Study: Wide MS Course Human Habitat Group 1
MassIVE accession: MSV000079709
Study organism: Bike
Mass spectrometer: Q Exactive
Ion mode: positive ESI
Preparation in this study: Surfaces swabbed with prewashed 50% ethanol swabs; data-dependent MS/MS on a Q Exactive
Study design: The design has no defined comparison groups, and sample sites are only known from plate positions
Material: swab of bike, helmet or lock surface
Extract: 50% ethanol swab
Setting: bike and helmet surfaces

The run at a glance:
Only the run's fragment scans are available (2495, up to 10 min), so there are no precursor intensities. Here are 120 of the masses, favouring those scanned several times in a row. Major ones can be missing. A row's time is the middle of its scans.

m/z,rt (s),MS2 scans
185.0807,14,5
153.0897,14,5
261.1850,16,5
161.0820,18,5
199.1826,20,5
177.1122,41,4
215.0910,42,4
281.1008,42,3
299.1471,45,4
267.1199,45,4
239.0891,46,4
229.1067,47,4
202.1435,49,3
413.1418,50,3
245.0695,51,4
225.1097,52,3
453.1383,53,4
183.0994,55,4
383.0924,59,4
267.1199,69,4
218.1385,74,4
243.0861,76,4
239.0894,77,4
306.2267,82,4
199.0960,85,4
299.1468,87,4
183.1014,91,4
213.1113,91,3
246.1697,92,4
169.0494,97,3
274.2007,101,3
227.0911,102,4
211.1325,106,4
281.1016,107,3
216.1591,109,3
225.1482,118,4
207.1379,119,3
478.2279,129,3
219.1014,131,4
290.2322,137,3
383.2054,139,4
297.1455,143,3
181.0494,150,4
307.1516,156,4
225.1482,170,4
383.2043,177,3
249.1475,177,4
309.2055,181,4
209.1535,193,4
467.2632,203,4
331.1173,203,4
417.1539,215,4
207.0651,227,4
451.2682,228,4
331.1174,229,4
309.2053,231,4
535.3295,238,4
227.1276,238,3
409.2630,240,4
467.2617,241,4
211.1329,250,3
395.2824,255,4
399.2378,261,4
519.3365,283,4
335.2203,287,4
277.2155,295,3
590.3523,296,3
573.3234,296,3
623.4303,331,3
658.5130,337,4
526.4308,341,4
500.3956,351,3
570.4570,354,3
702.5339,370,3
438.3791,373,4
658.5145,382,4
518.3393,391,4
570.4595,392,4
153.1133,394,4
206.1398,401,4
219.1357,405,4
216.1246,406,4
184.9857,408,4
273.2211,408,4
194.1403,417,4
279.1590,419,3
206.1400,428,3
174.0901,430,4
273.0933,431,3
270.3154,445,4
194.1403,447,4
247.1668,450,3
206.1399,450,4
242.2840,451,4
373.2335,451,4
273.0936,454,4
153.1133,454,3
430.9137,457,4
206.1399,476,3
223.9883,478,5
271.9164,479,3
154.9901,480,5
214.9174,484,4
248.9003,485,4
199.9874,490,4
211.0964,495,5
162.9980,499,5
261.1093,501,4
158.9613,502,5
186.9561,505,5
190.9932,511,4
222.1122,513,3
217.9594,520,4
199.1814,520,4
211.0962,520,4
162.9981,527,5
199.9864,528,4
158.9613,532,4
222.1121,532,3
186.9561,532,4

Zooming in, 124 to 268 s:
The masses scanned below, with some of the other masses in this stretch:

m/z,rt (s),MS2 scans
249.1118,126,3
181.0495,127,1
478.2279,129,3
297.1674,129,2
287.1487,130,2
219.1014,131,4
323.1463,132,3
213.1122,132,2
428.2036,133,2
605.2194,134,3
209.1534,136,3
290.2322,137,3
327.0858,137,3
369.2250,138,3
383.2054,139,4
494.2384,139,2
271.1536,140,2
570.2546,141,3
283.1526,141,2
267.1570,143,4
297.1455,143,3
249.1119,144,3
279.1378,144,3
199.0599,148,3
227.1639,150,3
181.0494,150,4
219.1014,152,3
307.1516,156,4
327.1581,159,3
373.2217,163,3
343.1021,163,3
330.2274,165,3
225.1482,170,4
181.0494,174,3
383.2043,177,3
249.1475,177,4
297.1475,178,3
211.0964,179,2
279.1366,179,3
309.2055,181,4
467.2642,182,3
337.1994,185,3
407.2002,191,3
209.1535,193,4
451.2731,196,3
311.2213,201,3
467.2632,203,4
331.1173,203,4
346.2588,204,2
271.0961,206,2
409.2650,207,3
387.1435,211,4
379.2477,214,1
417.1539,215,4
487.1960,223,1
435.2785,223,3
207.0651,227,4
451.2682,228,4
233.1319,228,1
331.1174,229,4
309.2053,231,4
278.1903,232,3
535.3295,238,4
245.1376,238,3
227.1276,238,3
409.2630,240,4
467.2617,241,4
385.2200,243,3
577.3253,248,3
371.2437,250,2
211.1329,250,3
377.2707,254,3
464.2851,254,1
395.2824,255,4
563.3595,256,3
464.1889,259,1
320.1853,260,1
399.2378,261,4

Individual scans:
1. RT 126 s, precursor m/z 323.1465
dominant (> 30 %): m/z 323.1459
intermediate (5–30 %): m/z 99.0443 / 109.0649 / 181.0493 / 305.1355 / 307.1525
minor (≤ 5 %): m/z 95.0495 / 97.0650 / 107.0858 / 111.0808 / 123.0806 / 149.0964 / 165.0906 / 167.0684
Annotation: Ion formula probably C15H24NaO6+. This scan alone may not settle the call. Confidence 0.65.
Peak formulas, by exact mass:
95.0495 = C6H7O+
97.0650 = C6H9O+
99.0443 = C5H7O2+
107.0858 = C8H11+
109.0649 = C7H9O+
111.0808 = C7H11O+
165.0906 = C10H13O2+
167.0684 = C7H12NaO3+
181.0493 = C9H9O4+
305.1355 = C15H22NaO5+
323.1459 = C15H24NaO6+ (precursor)

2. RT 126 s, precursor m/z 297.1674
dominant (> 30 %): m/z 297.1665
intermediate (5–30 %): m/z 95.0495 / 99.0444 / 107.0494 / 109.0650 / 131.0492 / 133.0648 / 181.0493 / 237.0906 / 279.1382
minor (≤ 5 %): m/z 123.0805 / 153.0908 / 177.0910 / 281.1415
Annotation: Ion formula probably C14H26NaO5+. The call may need more than this one scan. Confidence 0.71.
Peak formulas, by exact mass:
95.0495 = C6H7O+
99.0444 = C5H7O2+
107.0494 = C7H7O+
109.0650 = C7H9O+
131.0492 = C9H7O+
133.0648 = C9H9O+
177.0910 = C11H13O2+
297.1665 = C14H26NaO5+ (precursor)

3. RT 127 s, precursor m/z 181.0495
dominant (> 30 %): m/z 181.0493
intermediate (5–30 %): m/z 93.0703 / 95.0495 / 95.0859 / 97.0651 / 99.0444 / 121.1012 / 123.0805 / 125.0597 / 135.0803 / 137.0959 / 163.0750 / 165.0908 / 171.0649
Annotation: Composition C9H9O4+; not identified further.

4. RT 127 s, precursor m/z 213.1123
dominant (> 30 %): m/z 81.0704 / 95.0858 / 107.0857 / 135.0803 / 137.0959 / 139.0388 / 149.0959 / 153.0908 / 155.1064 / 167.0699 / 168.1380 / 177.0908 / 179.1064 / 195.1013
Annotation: Likely formula C11H16O4 ([M+H]+, ion C11H17O4+). Confidence 0.86.
Peak formulas, by exact mass:
81.0704 = C6H9+
95.0858 = C7H11+
107.0857 = C8H11+
137.0959 = C9H13O+
139.0388 = C7H7O3+
155.1064 = C9H15O2+
167.0699 = C9H11O3+
177.0908 = C11H13O2+
195.1013 = C11H15O3+

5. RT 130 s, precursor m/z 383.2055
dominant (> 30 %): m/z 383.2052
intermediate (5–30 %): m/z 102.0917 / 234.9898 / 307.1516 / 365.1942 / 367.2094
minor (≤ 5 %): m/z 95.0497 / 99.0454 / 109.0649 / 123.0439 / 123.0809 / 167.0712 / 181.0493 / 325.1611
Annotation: Ion formula probably C20H31O7+. This scan alone may not settle the call.

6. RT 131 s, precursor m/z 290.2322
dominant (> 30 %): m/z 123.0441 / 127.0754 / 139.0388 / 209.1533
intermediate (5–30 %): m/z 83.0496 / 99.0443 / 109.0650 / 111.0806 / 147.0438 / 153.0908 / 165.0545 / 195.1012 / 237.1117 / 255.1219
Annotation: Ion formula probably C15H32NO4+. This scan alone may not settle the call. Confidence 0.76.
Peak formulas, by exact mass:
83.0496 = C5H7O+
99.0443 = C5H7O2+
109.0650 = C7H9O+
111.0806 = C7H11O+
123.0441 = C7H7O2+
127.0754 = C7H11O2+
209.1533 = C13H21O2+

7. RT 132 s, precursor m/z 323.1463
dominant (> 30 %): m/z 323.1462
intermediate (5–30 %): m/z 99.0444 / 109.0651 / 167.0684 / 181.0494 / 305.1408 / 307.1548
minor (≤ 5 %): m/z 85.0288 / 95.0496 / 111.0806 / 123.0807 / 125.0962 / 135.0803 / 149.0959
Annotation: Ion formula probably C15H24NaO6+. This scan alone may not settle the call. Confidence 0.76.
Peak formulas, by exact mass:
85.0288 = C4H5O2+
95.0496 = C6H7O+
99.0444 = C5H7O2+
109.0651 = C7H9O+
111.0806 = C7H11O+
167.0684 = C7H12NaO3+
181.0494 = C9H9O4+
323.1462 = C15H24NaO6+ (precursor)

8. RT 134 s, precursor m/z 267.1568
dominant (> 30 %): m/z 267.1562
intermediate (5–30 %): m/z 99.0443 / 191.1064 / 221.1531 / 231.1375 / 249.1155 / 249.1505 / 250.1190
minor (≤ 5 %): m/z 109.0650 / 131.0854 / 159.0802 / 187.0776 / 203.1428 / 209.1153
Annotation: Ion formula probably C13H24NaO4+. Another ion of the same compound would help confirm this.

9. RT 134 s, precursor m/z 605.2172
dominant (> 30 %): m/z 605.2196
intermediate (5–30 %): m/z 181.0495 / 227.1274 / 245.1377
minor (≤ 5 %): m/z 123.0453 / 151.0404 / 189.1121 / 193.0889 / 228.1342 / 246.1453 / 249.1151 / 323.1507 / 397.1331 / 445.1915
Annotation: Tentatively Lyoniresinol 9'-glucoside, COc1cc(C2c3c(cc(OC)c(O)c3OC)CC(CO)C2COC2OC(CO)C(O)C(O)C2O)cc(OC)c1O or a related isomer (C28H38O13, [M+Na]+). This scan alone may not settle the call. Confidence 0.61.
Peak formulas, by exact mass:
181.0495 = C9H9O4+
189.1121 = C9H17O4+
227.1274 = C12H19O4+
245.1377 = C12H21O5+
445.1915 = C17H33O13+
605.2196 = C28H38NaO13+ (precursor)

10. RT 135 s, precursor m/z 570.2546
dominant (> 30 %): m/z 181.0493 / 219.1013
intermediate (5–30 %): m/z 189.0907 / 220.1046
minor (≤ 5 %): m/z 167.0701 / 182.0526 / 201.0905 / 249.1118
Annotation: Tentatively 5'-Methoxyisolariciresinol 3alpha-O-beta-glucopyranoside, COc1cc2c(cc1O)C(c1cc(OC)c(O)c(OC)c1)C(COC1OC(CO)C(O)C(O)C1O)C(CO)C2 or a related isomer (C27H36O12, [M+NH4]+). Confidence 0.53.
Peak formulas, by exact mass:
167.0701 = C9H11O3+
181.0493 = C9H9O4+
189.0907 = C12H13O2+
219.1013 = C13H15O3+
Ranked candidates for C27H36O12 [M+NH4]+:
0.17 5'-Methoxyisolariciresinol 3alpha-O-beta-glucopyranoside, COc1cc2c(cc1O)C(c1cc(OC)c(O)c(OC)c1)C(COC1OC(CO)C(O)C(O)C1O)C(CO)C2
0.13 Lyoniside, COc1cc(C2c3c(cc(OC)c(O)c3OC)CC(CO)C2COC2OCC(O)C(O)C2O)cc(OC)c1O
0.70 other

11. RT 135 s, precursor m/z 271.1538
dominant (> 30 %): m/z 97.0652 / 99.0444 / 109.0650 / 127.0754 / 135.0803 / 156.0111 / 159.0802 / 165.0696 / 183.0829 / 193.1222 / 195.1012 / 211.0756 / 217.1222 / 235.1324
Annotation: Likely formula C14H22O5 ([M+H]+, ion C14H23O5+). Confidence 0.81.
Peak formulas, by exact mass:
97.0652 = C6H9O+
99.0444 = C5H7O2+
109.0650 = C7H9O+
127.0754 = C7H11O2+
159.0802 = C11H11O+
193.1222 = C12H17O2+
195.1012 = C11H15O3+
217.1222 = C14H17O2+
235.1324 = C14H19O3+

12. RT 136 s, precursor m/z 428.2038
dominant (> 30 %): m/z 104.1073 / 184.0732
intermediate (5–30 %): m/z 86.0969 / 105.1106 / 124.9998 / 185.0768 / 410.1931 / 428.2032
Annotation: Likely the lipid LPC 9:1;O2 (C17H34NO9P, [M+H]+). Confidence 0.77.
Peak formulas, by exact mass:
86.0969 = C5H12N+
104.1073 = C5H14NO+
124.9998 = C2H6O4P+
184.0732 = C5H15NO4P+
410.1931 = C17H33NO8P+
428.2032 = C17H35NO9P+ (precursor)

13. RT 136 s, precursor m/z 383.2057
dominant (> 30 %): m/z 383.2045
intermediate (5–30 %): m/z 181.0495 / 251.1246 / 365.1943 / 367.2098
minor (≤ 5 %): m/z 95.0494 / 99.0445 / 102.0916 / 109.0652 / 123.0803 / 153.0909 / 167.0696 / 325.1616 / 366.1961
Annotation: Ion formula probably C20H31O7+.

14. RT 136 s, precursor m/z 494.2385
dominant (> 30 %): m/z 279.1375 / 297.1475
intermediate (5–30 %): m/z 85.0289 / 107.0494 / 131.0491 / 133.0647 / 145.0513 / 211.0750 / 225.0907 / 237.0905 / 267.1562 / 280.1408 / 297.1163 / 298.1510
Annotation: Likely formula C25H32O9 ([M+NH4]+, ion C25H36NO9+).

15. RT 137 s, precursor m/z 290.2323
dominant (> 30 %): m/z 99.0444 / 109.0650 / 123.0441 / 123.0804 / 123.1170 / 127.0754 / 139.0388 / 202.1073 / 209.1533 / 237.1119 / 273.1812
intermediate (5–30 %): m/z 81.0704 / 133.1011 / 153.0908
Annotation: Likely formula C15H31NO4 ([M+H]+, ion C15H32NO4+). This scan alone may not settle the call. Confidence 0.71.
Peak formulas, by exact mass:
81.0704 = C6H9+
99.0444 = C5H7O2+
109.0650 = C7H9O+
123.0441 = C7H7O2+
123.1170 = C9H15+
127.0754 = C7H11O2+
209.1533 = C13H21O2+

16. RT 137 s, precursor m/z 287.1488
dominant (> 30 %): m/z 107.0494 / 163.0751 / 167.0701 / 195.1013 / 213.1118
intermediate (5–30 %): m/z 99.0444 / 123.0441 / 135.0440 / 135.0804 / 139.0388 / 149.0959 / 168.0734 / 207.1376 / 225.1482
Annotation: Likely formula C14H22O6 ([M+H]+, ion C14H23O6+). Confidence 0.86.
Peak formulas, by exact mass:
99.0444 = C5H7O2+
107.0494 = C7H7O+
123.0441 = C7H7O2+
135.0440 = C8H7O2+
139.0388 = C7H7O3+
167.0701 = C9H11O3+
195.1013 = C11H15O3+
207.1376 = C13H19O2+
213.1118 = C11H17O4+
225.1482 = C13H21O3+
Ranked candidates for C14H22O6 [M+H]+:
0.14 COc1cc(CCCO)cc(OC)c1OC(CO)CO
0.86 other

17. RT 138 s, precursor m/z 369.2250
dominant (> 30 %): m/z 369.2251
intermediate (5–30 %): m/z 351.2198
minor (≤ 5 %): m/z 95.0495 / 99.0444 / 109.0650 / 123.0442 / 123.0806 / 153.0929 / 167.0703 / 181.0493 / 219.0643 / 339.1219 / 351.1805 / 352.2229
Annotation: Small ions: 123.0442 C7H7O2+, 109.0650 C7H9O+, 99.0444 C5H7O2+, 95.0495 C6H7O+.

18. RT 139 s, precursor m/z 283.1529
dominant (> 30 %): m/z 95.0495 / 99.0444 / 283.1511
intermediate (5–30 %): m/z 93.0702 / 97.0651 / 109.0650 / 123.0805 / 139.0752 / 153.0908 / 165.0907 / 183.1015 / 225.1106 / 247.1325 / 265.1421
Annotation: Losses from the precursor: H2O to 265.1421, 2 H2O to 247.1325. Small ions: 109.0650 C7H9O+, 99.0444 C5H7O2+, 97.0651 C6H9O+, 95.0495 C6H7O+, 93.0702 C7H9+.

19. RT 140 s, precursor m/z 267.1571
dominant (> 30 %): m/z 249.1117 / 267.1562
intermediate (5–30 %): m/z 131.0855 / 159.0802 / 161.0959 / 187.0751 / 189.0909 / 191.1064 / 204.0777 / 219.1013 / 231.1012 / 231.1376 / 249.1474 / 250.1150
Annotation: Small ions: 131.0855 C10H11+.

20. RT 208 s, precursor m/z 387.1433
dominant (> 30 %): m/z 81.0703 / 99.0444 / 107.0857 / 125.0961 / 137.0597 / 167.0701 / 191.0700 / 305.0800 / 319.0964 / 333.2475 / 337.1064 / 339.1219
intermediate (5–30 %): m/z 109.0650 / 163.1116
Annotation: Likely formula C21H22O7 ([M+H]+, ion C21H23O7+). Confidence 0.75.
Peak formulas, by exact mass:
81.0703 = C6H9+
99.0444 = C5H7O2+
107.0857 = C8H11+
109.0650 = C7H9O+
137.0597 = C8H9O2+
163.1116 = C11H15O+
167.0701 = C9H11O3+
191.0700 = C11H11O3+
305.0800 = C19H13O4+
319.0964 = C20H15O4+
337.1064 = C20H17O5+
339.1219 = C20H19O5+
Ranked candidates for C21H22O7 [M+H]+:
0.38 COc1cc(CC2C(=O)OCC2Cc2ccc3c(c2)OCO3)cc(OC)c1O
0.62 other

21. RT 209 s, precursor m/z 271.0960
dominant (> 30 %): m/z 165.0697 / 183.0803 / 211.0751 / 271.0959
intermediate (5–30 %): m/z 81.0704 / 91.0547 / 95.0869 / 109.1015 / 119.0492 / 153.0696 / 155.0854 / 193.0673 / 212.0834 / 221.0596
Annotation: Likely formula C16H14O4 ([M+H]+, ion C16H15O4+). Confidence 0.91.
Peak formulas, by exact mass:
81.0704 = C6H9+
91.0547 = C7H7+
119.0492 = C8H7O+
153.0696 = C12H9+
155.0854 = C12H11+
165.0697 = C13H9+
183.0803 = C13H11O+
211.0751 = C14H11O2+
212.0834 = C14H12O2+•
221.0596 = C15H9O2+
271.0959 = C16H15O4+ (precursor)
Ranked candidates for C16H14O4 [M+H]+:
0.12 COc1cc(C=Cc2ccc(O)c(C=O)c2)ccc1O
0.05 COc1cc(C=Cc2ccc(O)cc2)cc(C=O)c1O (in silico)
0.83 other

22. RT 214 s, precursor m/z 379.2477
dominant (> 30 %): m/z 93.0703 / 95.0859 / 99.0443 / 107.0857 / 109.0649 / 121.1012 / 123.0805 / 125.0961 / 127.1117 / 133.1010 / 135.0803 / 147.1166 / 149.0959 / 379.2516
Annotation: Composition C22H35O5+; not identified further. Confidence 1.00.
Peak formulas, by exact mass:
93.0703 = C7H9+
95.0859 = C7H11+
99.0443 = C5H7O2+
107.0857 = C8H11+
109.0649 = C7H9O+
127.1117 = C8H15O+
147.1166 = C11H15+
379.2516 = C22H35O5+ (precursor)

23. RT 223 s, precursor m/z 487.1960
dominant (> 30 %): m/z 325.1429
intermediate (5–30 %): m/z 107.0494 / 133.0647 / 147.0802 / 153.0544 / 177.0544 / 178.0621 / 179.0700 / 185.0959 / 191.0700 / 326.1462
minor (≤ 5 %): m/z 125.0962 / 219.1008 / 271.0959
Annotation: The ion is best explained as C26H31O9+.
Peak formulas, by exact mass:
107.0494 = C7H7O+
133.0647 = C9H9O+
147.0802 = C10H11O+
153.0544 = C8H9O3+
177.0544 = C10H9O3+
178.0621 = C10H10O3+•
179.0700 = C10H11O3+
185.0959 = C13H13O+
191.0700 = C11H11O3+
325.1429 = C20H21O4+

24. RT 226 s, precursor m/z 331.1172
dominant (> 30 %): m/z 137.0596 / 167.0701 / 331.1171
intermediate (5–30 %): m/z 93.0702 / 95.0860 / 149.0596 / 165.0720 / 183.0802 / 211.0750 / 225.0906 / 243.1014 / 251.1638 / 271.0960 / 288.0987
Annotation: Likely formula C18H18O6 ([M+H]+, ion C18H19O6+). Confidence 0.81.
Peak formulas, by exact mass:
93.0702 = C7H9+
95.0860 = C7H11+
137.0596 = C8H9O2+
149.0596 = C9H9O2+
167.0701 = C9H11O3+
183.0802 = C13H11O+
211.0750 = C14H11O2+
225.0906 = C15H13O2+
243.1014 = C15H15O3+
271.0960 = C16H15O4+
288.0987 = C16H16O5+•
331.1171 = C18H19O6+ (precursor)

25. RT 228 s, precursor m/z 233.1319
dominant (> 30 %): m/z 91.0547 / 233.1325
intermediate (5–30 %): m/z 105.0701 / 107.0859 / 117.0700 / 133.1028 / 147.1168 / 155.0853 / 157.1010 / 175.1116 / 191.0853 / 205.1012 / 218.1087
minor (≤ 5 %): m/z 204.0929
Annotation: Composition C18H17+; not identified further. Confidence 1.00.
Peak formulas, by exact mass:
91.0547 = C7H7+
105.0701 = C8H9+
107.0859 = C8H11+
117.0700 = C9H9+
155.0853 = C12H11+
157.1010 = C12H13+
191.0853 = C15H11+
204.0929 = C16H12+•
205.1012 = C16H13+
218.1087 = C17H14+•
233.1325 = C18H17+ (precursor)

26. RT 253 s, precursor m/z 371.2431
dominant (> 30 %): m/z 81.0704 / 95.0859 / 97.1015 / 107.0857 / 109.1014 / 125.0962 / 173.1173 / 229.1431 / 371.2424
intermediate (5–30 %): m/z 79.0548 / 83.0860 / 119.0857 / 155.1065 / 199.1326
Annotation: C20H35O6+ fits the precursor's mass; [M+H]+ of C20H34O6. Structure not assigned.
Peak formulas, by exact mass:
79.0548 = C6H7+
81.0704 = C6H9+
83.0860 = C6H11+
95.0859 = C7H11+
97.1015 = C7H13+
107.0857 = C8H11+
109.1014 = C8H13+
119.0857 = C9H11+
155.1065 = C9H15O2+
173.1173 = C9H17O3+
199.1326 = C11H19O3+
229.1431 = C12H21O4+
371.2424 = C20H35O6+ (precursor)

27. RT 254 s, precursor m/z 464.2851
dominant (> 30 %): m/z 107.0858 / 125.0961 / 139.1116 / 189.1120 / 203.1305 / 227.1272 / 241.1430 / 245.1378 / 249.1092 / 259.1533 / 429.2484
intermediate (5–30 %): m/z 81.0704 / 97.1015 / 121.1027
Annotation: Composition C22H42NO9+; not identified further. Confidence 1.00.
Peak formulas, by exact mass:
81.0704 = C6H9+
97.1015 = C7H13+
107.0858 = C8H11+
139.1116 = C9H15O+
189.1120 = C9H17O4+
203.1305 = C13H17NO+•
227.1272 = C12H19O4+
241.1430 = C13H21O4+
245.1378 = C12H21O5+
259.1533 = C13H23O5+
429.2484 = C22H37O8+

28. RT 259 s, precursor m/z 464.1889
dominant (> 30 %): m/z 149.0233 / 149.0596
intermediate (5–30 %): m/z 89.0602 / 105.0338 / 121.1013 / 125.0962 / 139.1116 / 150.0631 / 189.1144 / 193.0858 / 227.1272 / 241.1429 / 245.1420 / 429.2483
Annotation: Likely formula C23H26O9 ([M+NH4]+, ion C23H30NO9+). Confidence 0.94.
Peak formulas, by exact mass:
89.0602 = C4H9O2+
105.0338 = C7H5O+
139.1116 = C9H15O+
149.0233 = C8H5O3+
149.0596 = C9H9O2+
193.0858 = C11H13O3+
227.1272 = C12H19O4+
241.1429 = C13H21O4+

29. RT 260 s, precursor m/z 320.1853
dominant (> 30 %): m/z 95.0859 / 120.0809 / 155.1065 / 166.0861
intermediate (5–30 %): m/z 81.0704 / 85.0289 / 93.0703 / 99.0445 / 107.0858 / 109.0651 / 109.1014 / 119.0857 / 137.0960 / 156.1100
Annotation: Composition C18H26NO4+; not identified further. Confidence 0.99.
Peak formulas, by exact mass:
81.0704 = C6H9+
85.0289 = C4H5O2+
93.0703 = C7H9+
95.0859 = C7H11+
99.0445 = C5H7O2+
107.0858 = C8H11+
109.0651 = C7H9O+
109.1014 = C8H13+
119.0857 = C9H11+
120.0809 = C8H10N+
137.0960 = C9H13O+
155.1065 = C9H15O2+
166.0861 = C9H12NO2+

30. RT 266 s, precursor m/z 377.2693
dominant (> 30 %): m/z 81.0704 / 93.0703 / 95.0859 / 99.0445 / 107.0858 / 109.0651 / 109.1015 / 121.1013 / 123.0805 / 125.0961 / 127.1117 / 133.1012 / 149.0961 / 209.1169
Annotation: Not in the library, but it fragments like 5-(1,2,4a,5-tetramethyl-7-oxo-3,4,8,8a-tetrahydro-2H-naphthalen-1-yl)-3-methylpentanoic acid (CC1=CC(=O)CC2C1(C)CCC(C)C2(C)CCC(C)CC(=O)O) offset by +56.0262 = +C3H4O. Ion C23H37O4+, neutral C23H36O4. Treat the relationship as a lead only.
Peak formulas, by exact mass:
81.0704 = C6H9+
93.0703 = C7H9+
95.0859 = C7H11+
99.0445 = C5H7O2+
107.0858 = C8H11+
109.0651 = C7H9O+
109.1015 = C8H13+

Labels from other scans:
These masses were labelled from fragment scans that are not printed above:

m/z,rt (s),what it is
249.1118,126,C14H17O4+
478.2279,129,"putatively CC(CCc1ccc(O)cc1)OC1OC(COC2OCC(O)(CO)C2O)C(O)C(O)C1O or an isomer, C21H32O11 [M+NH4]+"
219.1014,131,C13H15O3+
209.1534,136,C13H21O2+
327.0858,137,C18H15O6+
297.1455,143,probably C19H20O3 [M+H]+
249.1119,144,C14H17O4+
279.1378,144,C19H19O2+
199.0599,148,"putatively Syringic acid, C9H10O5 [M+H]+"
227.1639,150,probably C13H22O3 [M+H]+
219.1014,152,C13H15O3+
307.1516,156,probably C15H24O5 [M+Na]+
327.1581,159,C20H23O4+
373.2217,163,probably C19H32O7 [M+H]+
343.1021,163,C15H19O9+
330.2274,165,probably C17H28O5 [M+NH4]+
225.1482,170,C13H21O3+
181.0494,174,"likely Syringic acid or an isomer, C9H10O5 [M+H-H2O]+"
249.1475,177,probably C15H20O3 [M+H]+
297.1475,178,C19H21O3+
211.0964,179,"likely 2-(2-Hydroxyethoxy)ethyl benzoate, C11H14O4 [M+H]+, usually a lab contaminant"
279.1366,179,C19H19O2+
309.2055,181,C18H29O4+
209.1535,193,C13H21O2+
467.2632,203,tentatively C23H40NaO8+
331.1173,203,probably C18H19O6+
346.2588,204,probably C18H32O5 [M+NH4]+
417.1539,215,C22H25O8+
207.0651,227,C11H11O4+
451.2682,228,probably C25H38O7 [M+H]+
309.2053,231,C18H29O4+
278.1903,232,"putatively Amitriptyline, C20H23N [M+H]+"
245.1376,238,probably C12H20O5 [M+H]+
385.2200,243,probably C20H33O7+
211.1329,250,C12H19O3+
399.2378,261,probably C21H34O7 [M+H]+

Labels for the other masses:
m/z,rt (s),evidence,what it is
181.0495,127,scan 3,probably C9H9O4+
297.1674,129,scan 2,tentatively C14H26NaO5+
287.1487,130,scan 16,probably C14H22O6 [M+H]+
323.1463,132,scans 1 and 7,tentatively C15H24NaO6+
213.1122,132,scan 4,probably C11H16O4 [M+H]+
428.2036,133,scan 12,"likely LPC 9:1;O2, C17H34NO9P [M+H]+"
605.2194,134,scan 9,"tentatively Lyoniresinol 9'-glucoside or an isomer, C28H38O13 [M+Na]+"
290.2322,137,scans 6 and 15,probably C15H31NO4 [M+H]+
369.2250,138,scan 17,not assigned
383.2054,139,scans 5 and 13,tentatively C20H31O7+
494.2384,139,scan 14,probably C25H32O9 [M+NH4]+
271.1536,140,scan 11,probably C14H22O5 [M+H]+
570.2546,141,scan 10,"tentatively 5'-Methoxyisolariciresinol 3alpha-O-beta-glucopyranoside or an isomer, C27H36O12 [M+NH4]+"
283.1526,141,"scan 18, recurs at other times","not assigned (perhaps background, or a peak's tail)"
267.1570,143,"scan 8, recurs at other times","tentatively C13H24NaO4+ (perhaps background, or a peak's tail)"
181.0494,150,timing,probably [M+H-H2O]+ of the molecule that gives 199.0599 (putatively Syringic acid)
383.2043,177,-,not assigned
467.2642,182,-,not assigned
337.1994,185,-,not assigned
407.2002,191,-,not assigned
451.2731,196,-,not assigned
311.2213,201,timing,probably [M+H-H2O]+ of the molecule that gives 346.2588 (C18H32O5)
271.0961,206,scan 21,probably C16H14O4 [M+H]+
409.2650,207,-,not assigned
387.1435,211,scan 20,probably C21H22O7 [M+H]+
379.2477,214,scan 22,C22H35O5+
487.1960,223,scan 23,C26H31O9+
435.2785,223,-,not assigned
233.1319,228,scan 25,C18H17+
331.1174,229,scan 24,probably C18H18O6 [M+H]+
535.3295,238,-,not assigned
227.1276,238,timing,probably [M+H-H2O]+ of the molecule that gives 245.1376 (C12H20O5)
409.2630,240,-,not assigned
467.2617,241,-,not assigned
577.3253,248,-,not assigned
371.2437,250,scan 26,probably C20H34O6 [M+H]+
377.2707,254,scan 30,C23H37O4+
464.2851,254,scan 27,C22H42NO9+
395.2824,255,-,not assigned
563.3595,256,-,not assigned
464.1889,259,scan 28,probably C23H26O9 [M+NH4]+
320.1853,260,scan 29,C18H26NO4+

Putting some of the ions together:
- At 148 s, 2 masses probably come from one molecule, putatively Syringic acid (C9H10O5): 199.0599 [M+H]+ and 181.0494 [M+H-H2O]+.
- At 204 s, 2 masses probably come from one molecule, C18H32O5: 346.2588 [M+NH4]+ and 311.2213 [M+H-H2O]+.
- At 238 s, 2 masses probably come from one molecule, C12H20O5: 245.1376 [M+H]+ and 227.1276 [M+H-H2O]+.